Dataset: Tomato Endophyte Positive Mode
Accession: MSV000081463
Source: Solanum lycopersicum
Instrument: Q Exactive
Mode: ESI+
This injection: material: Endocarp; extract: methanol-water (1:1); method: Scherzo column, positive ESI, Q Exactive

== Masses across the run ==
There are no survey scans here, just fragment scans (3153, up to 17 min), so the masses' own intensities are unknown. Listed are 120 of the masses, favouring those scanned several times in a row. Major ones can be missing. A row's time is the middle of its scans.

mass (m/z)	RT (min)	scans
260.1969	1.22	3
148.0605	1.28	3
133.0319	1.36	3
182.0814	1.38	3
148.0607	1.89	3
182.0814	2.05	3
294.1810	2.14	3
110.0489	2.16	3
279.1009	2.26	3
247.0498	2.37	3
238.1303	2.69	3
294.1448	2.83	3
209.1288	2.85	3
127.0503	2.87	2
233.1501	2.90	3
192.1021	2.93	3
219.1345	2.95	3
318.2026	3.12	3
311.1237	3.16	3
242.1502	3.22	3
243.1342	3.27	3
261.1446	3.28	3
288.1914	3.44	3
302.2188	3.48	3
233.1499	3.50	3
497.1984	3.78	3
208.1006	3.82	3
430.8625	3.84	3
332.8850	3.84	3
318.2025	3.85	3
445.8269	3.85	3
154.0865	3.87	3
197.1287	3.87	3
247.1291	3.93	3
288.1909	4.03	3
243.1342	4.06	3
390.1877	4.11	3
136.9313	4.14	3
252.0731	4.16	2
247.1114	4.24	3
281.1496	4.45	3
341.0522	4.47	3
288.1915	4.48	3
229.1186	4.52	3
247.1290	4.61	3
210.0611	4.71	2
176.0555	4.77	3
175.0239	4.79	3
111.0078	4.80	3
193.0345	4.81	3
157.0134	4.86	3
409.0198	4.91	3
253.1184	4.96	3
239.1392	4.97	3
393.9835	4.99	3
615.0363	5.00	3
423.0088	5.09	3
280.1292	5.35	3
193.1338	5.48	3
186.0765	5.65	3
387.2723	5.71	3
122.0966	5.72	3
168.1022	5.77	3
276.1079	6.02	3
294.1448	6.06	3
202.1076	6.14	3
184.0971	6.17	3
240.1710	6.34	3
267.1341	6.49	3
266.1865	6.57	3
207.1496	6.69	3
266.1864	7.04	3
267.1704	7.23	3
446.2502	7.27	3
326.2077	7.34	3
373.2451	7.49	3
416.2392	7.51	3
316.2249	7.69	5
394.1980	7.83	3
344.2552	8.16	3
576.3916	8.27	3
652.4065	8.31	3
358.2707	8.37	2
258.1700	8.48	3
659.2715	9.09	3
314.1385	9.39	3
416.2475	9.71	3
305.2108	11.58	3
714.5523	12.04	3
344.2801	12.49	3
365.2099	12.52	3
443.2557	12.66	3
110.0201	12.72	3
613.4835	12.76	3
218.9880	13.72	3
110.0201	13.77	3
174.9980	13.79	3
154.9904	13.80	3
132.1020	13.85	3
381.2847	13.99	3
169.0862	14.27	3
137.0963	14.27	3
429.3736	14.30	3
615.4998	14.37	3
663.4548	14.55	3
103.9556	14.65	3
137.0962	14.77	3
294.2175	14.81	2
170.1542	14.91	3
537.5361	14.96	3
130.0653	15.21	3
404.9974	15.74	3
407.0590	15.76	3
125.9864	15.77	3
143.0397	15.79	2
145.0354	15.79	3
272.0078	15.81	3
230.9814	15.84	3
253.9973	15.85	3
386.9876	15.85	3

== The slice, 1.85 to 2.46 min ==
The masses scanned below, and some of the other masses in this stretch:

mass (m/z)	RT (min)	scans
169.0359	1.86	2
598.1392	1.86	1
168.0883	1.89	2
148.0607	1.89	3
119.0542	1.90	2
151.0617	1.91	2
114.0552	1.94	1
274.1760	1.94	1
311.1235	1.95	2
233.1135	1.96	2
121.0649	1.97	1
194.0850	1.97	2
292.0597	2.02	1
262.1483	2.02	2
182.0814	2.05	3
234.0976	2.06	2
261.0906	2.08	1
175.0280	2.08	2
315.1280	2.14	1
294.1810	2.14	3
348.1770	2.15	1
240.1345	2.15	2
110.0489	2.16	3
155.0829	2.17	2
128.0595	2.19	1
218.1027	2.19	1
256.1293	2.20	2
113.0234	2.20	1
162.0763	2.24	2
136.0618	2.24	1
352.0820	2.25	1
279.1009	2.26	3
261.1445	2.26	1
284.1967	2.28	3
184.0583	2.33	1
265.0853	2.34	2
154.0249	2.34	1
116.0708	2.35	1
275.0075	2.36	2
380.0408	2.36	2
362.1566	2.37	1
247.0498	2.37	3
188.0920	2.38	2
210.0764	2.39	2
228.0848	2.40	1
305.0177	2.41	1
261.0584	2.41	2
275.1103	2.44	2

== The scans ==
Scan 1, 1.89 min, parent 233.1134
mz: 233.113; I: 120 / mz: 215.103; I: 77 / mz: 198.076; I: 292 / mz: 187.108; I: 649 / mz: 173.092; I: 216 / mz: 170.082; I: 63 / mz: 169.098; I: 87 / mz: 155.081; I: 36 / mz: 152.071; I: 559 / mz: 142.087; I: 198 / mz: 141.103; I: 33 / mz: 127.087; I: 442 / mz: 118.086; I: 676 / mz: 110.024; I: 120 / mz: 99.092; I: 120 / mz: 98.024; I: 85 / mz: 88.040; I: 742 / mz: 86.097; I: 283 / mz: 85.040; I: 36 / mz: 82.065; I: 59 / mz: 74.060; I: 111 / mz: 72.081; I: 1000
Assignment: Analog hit: aspartylleucine | CC(C)CC(NC(=O)C(N)CC(=O)O)C(=O)O | [M+H]+ | delta -14.0157 | -CH2. Ion C9H17N2O5+, neutral C9H16N2O5. Likely change: one CH2 fewer (demethylated form or lower homolog). The link is tentative.
Peaks: 233.113 C9H17N2O5+ (precursor); 215.103 C9H15N2O4+; 198.076 C9H12NO4+; 187.108 C8H15N2O3+; 173.092 C7H13N2O3+; 170.082 C8H12NO3+; 169.098 C8H13N2O2+; 155.081 C7H11N2O2+; 152.071 C8H10NO2+; 142.087 C7H12NO2+; 141.103 C7H13N2O+; 127.087 C6H11N2O+; 118.086 C5H12NO2+; 110.024 C5H4NO2+; 99.092 C5H11N2+; 98.024 C4H4NO2+; 88.040 C3H6NO2+; 86.097 C5H12N+; 85.040 C3H5N2O+; 74.060 C3H8NO+; 72.081 C4H10N+

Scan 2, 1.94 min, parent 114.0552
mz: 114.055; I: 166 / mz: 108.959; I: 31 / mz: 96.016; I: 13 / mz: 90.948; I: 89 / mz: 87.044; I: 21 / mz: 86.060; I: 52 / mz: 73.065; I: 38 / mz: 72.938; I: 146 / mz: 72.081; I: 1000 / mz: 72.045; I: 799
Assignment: Tentative composition C5H8NO2+.

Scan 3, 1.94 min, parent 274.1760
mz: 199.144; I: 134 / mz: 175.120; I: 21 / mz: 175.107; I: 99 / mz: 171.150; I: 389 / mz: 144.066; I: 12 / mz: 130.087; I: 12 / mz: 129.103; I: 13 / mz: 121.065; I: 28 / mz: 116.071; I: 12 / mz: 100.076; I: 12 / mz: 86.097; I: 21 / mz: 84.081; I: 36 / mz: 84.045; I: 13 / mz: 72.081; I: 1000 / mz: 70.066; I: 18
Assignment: Tentatively Val-Val-Gly, CC(C)C(N)C(=O)NC(C(=O)NCC(=O)O)C(C)C or a related isomer (C12H23N3O4, [M+H]+). Confidence 0.59.
Peaks: 199.144 C10H19N2O2+; 175.107 C7H15N2O3+; 171.150 C9H19N2O+; 72.081 C4H10N+

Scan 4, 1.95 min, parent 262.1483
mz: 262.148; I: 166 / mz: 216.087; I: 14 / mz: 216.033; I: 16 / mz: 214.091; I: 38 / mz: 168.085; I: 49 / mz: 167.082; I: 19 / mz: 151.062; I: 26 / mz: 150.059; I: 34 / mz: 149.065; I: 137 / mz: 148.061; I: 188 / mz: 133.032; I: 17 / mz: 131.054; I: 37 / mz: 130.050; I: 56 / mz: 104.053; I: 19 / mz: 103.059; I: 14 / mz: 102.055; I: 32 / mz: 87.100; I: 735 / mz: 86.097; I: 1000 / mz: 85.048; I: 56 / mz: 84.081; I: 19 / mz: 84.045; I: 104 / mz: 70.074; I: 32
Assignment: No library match. No formula scored well. Small ions: 130.050 C5H8NO3+, 86.097 C5H12N+, 84.045 C4H6NO+.

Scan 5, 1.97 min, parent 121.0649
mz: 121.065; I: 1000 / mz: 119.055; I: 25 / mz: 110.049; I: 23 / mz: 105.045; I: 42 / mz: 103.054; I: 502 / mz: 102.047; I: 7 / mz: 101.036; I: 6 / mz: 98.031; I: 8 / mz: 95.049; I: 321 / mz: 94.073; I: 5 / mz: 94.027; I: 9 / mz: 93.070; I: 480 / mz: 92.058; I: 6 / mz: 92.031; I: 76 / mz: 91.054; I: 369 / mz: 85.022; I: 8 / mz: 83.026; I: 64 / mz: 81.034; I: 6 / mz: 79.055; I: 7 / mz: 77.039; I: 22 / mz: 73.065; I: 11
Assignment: The ion is C8H9O+. May be an in-source fragment. Confidence 1.00.
Peaks: 121.065 C8H9O+ (precursor); 103.054 C8H7+; 95.049 C6H7O+; 93.070 C7H9+; 91.054 C7H7+; 77.039 C6H5+

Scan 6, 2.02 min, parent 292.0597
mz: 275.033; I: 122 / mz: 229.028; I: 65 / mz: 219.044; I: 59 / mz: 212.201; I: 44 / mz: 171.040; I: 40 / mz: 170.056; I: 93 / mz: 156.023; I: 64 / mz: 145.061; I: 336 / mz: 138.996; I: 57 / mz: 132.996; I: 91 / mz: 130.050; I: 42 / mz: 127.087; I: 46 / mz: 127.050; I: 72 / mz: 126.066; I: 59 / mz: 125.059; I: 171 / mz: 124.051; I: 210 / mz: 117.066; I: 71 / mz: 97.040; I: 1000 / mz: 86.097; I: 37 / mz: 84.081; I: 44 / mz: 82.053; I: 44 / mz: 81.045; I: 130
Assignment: Level 4: C9H13N3O6S | [M+H]+.
Peaks: 275.033 C9H11N2O6S+; 229.028 C8H9N2O4S+; 219.044 C7H11N2O4S+; 170.056 C6H8N3O3+; 156.023 C5H6N3OS+; 145.061 C5H9N2O3+; 138.996 C5H3N2OS+; 132.996 C4H5O3S+; 130.050 C5H8NO3+; 127.087 C6H11N2O+; 127.050 C5H7N2O2+; 126.066 C5H8N3O+; 125.059 C5H7N3O+•; 124.051 C5H6N3O+; 117.066 C4H9N2O2+; 97.040 C4H5N2O+; 84.081 C5H10N+; 81.045 C4H5N2+

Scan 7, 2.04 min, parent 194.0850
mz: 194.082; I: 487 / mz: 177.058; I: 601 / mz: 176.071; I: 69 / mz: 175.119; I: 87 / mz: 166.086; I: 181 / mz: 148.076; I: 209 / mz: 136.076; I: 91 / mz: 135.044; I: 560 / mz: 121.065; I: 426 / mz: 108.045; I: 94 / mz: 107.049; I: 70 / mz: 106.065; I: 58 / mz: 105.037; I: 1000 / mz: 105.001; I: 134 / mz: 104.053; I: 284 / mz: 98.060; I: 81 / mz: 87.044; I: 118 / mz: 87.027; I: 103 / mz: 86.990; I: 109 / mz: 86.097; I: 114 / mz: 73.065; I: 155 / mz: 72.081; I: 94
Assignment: Likely formula C7H15NO3S ([M+H]+, ion C7H16NO3S+). Confidence 0.97. Likely class: Carboxylic acids and derivatives.
Peaks: 177.058 C7H13O3S+; 108.045 C6H6NO+; 107.049 C7H7O+; 106.065 C7H8N+; 105.037 C4H9OS+; 105.001 C3H5O2S+; 104.053 C4H10NS+; 98.060 C5H8NO+; 87.044 C4H7O2+; 87.027 C4H7S+; 86.990 C3H3OS+; 86.097 C5H12N+; 73.065 C4H9O+; 72.081 C4H10N+
Chance of each structure for C7H15NO3S [M+H]+: 2-amino-3-(4-hydroxybutylsulfanyl)propanoic acid, NC(CSCCCCO)C(=O)O (in silico) 0.15; none of these 0.85

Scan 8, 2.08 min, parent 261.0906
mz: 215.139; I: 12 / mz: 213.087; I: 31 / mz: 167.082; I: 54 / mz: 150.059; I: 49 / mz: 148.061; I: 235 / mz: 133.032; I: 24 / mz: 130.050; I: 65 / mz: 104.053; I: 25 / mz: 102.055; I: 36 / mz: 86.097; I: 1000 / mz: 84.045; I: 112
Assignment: Likely formula C10H16N2O4S ([M+H]+, ion C10H17N2O4S+). Confidence 0.71. Likely class: Carboxylic acids and derivatives.
Peaks: 167.082 C8H11N2O2+; 150.059 C5H12NO2S+; 148.061 C5H10NO4+; 130.050 C5H8NO3+; 86.097 C5H12N+; 84.045 C4H6NO+
Chance of each structure: PyroGlu-Met, CSCCC(NC(=O)C1CCC(=O)N1)C(=O)O as [M+H]+ 0.16; Glu-Met, CSCCC(NC(=O)C(N)CCC(=O)O)C(=O)O as [M+H-H2O]+ 0.08; Met-Glu, CSCCC(N)C(=O)NC(CCC(=O)O)C(=O)O as [M+H-H2O]+ 0.05; none of these 0.71

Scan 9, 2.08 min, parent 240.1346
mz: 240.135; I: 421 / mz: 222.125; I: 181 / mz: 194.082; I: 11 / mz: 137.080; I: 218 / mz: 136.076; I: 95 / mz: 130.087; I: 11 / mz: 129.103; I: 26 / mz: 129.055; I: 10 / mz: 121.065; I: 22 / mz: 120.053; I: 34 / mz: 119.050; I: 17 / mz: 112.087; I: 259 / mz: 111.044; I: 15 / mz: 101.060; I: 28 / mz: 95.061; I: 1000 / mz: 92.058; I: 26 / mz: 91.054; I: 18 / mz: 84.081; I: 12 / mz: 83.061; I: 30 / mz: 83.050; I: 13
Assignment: Likely formula C11H17N3O3 ([M+H]+, ion C11H18N3O3+). Confidence 0.99. Likely class: Fatty Acyls.
Peaks: 240.135 C11H18N3O3+ (precursor); 222.125 C11H16N3O2+; 136.076 C8H10NO+; 112.087 C5H10N3+; 95.061 C5H7N2+

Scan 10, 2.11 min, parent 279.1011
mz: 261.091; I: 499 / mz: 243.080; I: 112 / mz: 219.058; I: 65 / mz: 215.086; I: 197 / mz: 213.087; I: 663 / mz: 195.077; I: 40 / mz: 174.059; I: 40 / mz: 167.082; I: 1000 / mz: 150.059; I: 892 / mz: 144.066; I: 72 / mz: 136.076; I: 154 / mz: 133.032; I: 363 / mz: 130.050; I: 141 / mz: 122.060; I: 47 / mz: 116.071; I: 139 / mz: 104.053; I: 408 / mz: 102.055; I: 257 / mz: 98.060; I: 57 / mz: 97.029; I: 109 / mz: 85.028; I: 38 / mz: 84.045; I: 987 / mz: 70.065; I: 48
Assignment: Tentatively Glu-Met, CSCCC(NC(=O)C(N)CCC(=O)O)C(=O)O or a related isomer (C10H18N2O5S, [M+H]+). Confidence 0.52. Likely class: Carboxylic acids and derivatives.
Peaks: 261.091 C10H17N2O4S+; 243.080 C10H15N2O3S+; 215.086 C9H15N2O2S+; 213.087 C9H13N2O4+; 195.077 C9H11N2O3+; 167.082 C8H11N2O2+; 150.059 C5H12NO2S+; 144.066 C6H10NO3+; 136.076 C8H10NO+; 133.032 C5H9O2S+; 130.050 C5H8NO3+; 122.060 C7H8NO+; 116.071 C5H10NO2+; 104.053 C4H10NS+; 102.055 C4H8NO2+; 98.060 C5H8NO+; 97.029 C5H5O2+; 84.045 C4H6NO+; 70.065 C4H8N+

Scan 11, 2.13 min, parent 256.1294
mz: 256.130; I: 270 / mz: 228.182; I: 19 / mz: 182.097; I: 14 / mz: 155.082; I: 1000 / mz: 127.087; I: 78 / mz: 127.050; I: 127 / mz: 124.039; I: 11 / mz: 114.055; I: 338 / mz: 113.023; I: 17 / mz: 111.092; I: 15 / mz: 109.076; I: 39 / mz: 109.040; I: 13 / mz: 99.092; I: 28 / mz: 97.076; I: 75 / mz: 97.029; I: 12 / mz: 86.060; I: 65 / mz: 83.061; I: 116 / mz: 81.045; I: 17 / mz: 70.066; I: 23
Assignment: The ion is C11H18N3O4+. Confidence 0.96. Likely class: Carboxylic acids and derivatives.
Peaks: 256.130 C11H18N3O4+ (precursor); 155.082 C7H11N2O2+; 127.087 C6H11N2O+; 127.050 C5H7N2O2+; 114.055 C5H8NO2+; 97.076 C5H9N2+; 86.060 C4H8NO+; 83.061 C4H7N2+

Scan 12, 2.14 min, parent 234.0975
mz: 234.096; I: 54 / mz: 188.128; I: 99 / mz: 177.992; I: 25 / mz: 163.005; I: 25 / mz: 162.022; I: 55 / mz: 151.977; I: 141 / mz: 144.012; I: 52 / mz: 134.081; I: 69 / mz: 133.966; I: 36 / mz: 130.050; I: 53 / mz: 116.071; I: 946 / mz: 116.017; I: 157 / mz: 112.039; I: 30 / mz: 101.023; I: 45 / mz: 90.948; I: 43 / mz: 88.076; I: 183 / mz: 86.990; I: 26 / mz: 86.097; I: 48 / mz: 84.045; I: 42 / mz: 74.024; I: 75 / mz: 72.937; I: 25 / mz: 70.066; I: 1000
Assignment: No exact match. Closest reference: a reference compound, CCCNC(CCOC(=O)CCC(=O)O)C(=O)O ([M+H]+ 262.1285), shifted by -28.0313 (-C2H4). That gives C9H15NO6 ([M+H]+). The link is tentative.
Peaks: 234.096 C9H16NO6+ (precursor); 134.081 C5H12NO3+; 116.071 C5H10NO2+; 101.023 C4H5O3+; 88.076 C4H10NO+; 84.045 C4H6NO+; 74.024 C2H4NO2+; 70.066 C4H8N+

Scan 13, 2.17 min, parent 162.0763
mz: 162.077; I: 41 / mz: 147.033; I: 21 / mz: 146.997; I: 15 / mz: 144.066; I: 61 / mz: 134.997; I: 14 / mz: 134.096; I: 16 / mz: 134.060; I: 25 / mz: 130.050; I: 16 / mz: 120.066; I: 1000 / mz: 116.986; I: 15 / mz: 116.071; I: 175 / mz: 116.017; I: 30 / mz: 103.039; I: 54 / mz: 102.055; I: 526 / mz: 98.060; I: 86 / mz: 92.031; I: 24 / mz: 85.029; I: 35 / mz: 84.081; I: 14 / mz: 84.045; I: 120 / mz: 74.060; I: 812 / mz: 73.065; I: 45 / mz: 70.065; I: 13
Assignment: Likely formula C6H11NO4 ([M+H]+, ion C6H12NO4+). Confidence 0.99. Likely class: Carboxylic acids and derivatives.
Peaks: 162.077 C6H12NO4+ (precursor); 144.066 C6H10NO3+; 120.066 C4H10NO3+; 116.071 C5H10NO2+; 103.039 C4H7O3+; 102.055 C4H8NO2+; 98.060 C5H8NO+; 84.045 C4H6NO+; 74.060 C3H8NO+; 73.065 C4H9O+
Chance of each structure for C6H11NO4 [M+H]+: N-acetyl-threonine, CC(=O)NC(C(=O)O)C(C)O 0.35; none of these 0.65

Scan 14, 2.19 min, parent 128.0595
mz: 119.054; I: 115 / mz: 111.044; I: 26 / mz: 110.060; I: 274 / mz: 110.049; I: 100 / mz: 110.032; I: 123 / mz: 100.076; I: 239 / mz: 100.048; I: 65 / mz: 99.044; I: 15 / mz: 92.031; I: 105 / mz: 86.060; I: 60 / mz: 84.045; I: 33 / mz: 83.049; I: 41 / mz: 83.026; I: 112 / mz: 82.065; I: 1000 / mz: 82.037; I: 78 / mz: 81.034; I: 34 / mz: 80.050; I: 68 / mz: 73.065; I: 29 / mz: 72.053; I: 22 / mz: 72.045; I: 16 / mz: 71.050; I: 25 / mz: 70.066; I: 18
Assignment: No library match. No formula scored well. Precursor loses H2O to 110.049. Small ions: 86.060 C4H8NO+, 82.065 C5H8N+, 80.050 C5H6N+.

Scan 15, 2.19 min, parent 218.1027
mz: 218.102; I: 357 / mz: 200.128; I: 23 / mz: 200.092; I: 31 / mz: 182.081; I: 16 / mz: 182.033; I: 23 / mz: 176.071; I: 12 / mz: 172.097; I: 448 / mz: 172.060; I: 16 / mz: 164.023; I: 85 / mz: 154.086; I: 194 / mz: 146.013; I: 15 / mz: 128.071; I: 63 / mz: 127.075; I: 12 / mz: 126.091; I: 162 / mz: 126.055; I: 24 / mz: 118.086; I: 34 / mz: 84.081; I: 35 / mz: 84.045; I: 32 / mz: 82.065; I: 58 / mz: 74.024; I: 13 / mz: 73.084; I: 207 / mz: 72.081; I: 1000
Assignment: Likely formula C9H15NO5 ([M+H]+, ion C9H16NO5+). Confidence 0.94. Likely class: Carboxylic acids and derivatives.
Peaks: 218.102 C9H16NO5+ (precursor); 172.097 C8H14NO3+; 154.086 C8H12NO2+; 128.071 C6H10NO2+; 126.091 C7H12NO+; 82.065 C5H8N+; 72.081 C4H10N+
Chance of each structure for C9H15NO5 [M+H]+: 6-amino-3,3-dimethyl-2-oxoheptanedioic acid, CC(C)(CCC(N)C(=O)O)C(=O)C(=O)O 0.12; NC(CCCCCC(=O)C(=O)O)C(=O)O (in silico) 0.08; 2-amino-8-hydroxy-6,7-dioxononanoic acid, CC(O)C(=O)C(=O)CCCC(N)C(=O)O 0.05; none of these 0.75

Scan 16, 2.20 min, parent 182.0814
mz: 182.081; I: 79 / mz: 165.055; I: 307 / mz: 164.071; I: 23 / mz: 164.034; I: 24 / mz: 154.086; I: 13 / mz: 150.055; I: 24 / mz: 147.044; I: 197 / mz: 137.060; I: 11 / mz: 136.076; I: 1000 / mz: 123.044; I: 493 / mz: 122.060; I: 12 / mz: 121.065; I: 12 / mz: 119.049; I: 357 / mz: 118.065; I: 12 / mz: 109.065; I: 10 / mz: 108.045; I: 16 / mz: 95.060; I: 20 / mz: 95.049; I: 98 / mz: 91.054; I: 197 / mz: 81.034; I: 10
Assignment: The ion is C9H12NO3+. Confidence 1.00. Likely class: Carboxylic acids and derivatives.
Peaks: 182.081 C9H12NO3+ (precursor); 165.055 C9H9O3+; 147.044 C9H7O2+; 136.076 C8H10NO+; 123.044 C7H7O2+; 119.049 C8H7O+; 95.049 C6H7O+; 91.054 C7H7+

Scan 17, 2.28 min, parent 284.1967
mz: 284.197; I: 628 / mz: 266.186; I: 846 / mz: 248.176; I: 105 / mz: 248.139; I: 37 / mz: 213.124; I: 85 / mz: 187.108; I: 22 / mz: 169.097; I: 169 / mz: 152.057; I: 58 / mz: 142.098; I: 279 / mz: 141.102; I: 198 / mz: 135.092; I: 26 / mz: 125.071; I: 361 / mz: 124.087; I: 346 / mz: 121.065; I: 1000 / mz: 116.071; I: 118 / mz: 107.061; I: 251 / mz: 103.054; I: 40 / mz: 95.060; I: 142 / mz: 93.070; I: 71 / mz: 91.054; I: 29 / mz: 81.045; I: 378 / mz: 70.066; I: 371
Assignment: Likely formula C14H25N3O3 ([M+H]+, ion C14H26N3O3+). Confidence 0.70.
Peaks: 284.197 C14H26N3O3+ (precursor); 266.186 C14H24N3O2+; 248.176 C14H22N3O+; 213.124 C10H17N2O3+; 169.097 C8H13N2O2+; 142.098 C6H12N3O+; 141.102 C7H13N2O+; 125.071 C6H9N2O+; 124.087 C6H10N3+; 121.065 C8H9O+; 116.071 C5H10NO2+; 107.061 C6H7N2+; 95.060 C5H7N2+; 93.070 C7H9+; 81.045 C4H5N2+; 70.066 C4H8N+

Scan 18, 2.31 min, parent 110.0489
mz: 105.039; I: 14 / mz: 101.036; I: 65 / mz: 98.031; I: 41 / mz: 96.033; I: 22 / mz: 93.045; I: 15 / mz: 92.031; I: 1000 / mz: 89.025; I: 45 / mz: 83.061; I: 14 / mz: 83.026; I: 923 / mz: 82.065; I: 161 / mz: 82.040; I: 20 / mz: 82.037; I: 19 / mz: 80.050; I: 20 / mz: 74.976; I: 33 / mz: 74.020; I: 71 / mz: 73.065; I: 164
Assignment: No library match. No formula scored well.

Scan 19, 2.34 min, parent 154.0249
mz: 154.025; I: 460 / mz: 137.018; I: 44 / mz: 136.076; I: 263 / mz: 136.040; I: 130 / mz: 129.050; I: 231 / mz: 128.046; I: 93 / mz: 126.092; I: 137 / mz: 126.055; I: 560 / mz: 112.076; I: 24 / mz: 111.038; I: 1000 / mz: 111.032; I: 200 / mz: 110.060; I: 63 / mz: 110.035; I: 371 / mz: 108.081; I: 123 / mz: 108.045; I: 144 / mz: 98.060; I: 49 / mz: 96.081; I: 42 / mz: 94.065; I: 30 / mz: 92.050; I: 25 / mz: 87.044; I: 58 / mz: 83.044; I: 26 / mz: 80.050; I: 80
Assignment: Tentative composition C5H4N3O3+. This spectrum alone may not be enough to confirm it.

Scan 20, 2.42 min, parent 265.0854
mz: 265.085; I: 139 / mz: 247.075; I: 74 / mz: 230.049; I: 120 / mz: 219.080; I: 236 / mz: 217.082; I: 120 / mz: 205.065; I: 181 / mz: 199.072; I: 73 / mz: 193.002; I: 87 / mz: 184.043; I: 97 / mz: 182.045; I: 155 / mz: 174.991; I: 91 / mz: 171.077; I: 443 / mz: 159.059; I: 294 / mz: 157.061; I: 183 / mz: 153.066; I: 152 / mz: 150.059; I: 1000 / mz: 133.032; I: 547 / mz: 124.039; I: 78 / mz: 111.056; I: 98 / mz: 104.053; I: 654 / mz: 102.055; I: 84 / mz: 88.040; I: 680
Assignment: Tentatively Asp-Met, CSCCC(NC(=O)C(N)CC(=O)O)C(=O)O or a related isomer (C9H16N2O5S, [M+H]+). Confidence 0.63. Likely class: Carboxylic acids and derivatives.
Peaks: 265.085 C9H17N2O5S+ (precursor); 247.075 C9H15N2O4S+; 230.049 C9H12NO4S+; 219.080 C8H15N2O3S+; 217.082 C8H13N2O5+; 205.065 C7H13N2O3S+; 199.072 C8H11N2O4+; 184.043 C8H10NO2S+; 182.045 C8H8NO4+; 171.077 C7H11N2O3+; 159.059 C6H11N2OS+; 157.061 C6H9N2O3+; 153.066 C7H9N2O2+; 150.059 C5H12NO2S+; 133.032 C5H9O2S+; 124.039 C6H6NO2+; 111.056 C5H7N2O+; 104.053 C4H10NS+; 102.055 C4H8NO2+; 88.040 C3H6NO2+

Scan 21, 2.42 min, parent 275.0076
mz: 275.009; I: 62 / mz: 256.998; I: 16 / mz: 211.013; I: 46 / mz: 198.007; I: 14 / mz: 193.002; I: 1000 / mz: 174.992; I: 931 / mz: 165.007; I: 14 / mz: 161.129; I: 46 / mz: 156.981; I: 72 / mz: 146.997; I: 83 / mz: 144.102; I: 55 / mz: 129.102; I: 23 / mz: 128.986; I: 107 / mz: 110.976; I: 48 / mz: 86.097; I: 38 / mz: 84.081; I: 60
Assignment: Likely metal adduct ion. Confidence 0.89.

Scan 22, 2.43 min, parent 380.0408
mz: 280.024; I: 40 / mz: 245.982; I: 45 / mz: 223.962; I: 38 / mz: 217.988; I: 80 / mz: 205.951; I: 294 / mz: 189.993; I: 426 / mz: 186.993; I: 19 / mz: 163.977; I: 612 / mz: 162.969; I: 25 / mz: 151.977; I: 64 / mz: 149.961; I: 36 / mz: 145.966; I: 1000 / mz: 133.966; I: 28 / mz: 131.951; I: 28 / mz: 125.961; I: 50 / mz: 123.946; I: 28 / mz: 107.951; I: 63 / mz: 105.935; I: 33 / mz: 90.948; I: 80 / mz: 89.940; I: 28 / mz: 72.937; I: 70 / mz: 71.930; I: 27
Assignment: Likely inorganic or metal-containing ion. Confidence 0.80.

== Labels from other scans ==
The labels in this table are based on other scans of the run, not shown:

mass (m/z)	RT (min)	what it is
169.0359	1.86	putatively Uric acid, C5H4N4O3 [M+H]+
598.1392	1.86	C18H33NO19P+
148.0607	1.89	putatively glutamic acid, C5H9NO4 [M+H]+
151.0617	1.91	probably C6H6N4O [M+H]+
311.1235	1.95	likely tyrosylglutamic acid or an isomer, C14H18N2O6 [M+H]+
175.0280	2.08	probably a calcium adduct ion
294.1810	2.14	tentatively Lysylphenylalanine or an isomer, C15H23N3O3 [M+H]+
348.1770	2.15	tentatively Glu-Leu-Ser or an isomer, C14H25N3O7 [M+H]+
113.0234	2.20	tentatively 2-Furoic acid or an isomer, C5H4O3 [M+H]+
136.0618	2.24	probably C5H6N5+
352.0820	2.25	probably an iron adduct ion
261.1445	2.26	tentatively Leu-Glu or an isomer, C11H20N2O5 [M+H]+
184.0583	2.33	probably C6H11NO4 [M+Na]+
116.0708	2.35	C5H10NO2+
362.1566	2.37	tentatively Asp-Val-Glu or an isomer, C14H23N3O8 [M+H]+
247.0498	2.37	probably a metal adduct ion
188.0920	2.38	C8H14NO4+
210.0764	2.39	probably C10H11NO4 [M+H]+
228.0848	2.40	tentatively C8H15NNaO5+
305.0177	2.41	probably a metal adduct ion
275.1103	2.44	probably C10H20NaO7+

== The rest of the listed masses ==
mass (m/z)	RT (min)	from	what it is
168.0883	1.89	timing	probably [M+NH4]+ of the molecule that gives 151.0617 (C6H6N4O)
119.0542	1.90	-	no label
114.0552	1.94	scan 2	tentatively C5H8NO2+
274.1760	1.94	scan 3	tentatively Val-Val-Gly or an isomer, C12H23N3O4 [M+H]+
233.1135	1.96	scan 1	probably C9H16N2O5 [M+H]+
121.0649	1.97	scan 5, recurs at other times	C8H9O+ (perhaps background, or a peak's tail)
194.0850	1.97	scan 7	probably C7H15NO3S [M+H]+
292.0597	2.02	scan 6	probably C9H13N3O6S [M+H]+
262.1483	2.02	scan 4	no label
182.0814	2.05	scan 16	C9H12NO3+
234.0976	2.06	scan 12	probably C9H15NO6 [M+H]+
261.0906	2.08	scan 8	probably C10H16N2O4S [M+H]+
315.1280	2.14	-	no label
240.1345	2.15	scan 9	probably C11H17N3O3 [M+H]+
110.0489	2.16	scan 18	no label
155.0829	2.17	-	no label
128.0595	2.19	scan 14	no label
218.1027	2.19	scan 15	probably C9H15NO5 [M+H]+
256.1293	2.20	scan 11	C11H18N3O4+
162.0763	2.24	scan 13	probably C6H11NO4 [M+H]+
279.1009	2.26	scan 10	tentatively Glu-Met or an isomer, C10H18N2O5S [M+H]+
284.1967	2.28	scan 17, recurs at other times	probably C14H25N3O3 [M+H]+ (perhaps background, or a peak's tail)
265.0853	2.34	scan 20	tentatively Asp-Met or an isomer, C9H16N2O5S [M+H]+
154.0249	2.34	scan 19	tentatively C5H4N3O3+
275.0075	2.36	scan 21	probably a metal adduct ion
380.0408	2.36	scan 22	probably an inorganic or metal-containing ion
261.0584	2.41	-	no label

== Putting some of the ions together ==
- At 1.91 min, 2 masses probably come from one molecule, C6H6N4O: 151.0617 [M+H]+ and 168.0883 [M+NH4]+.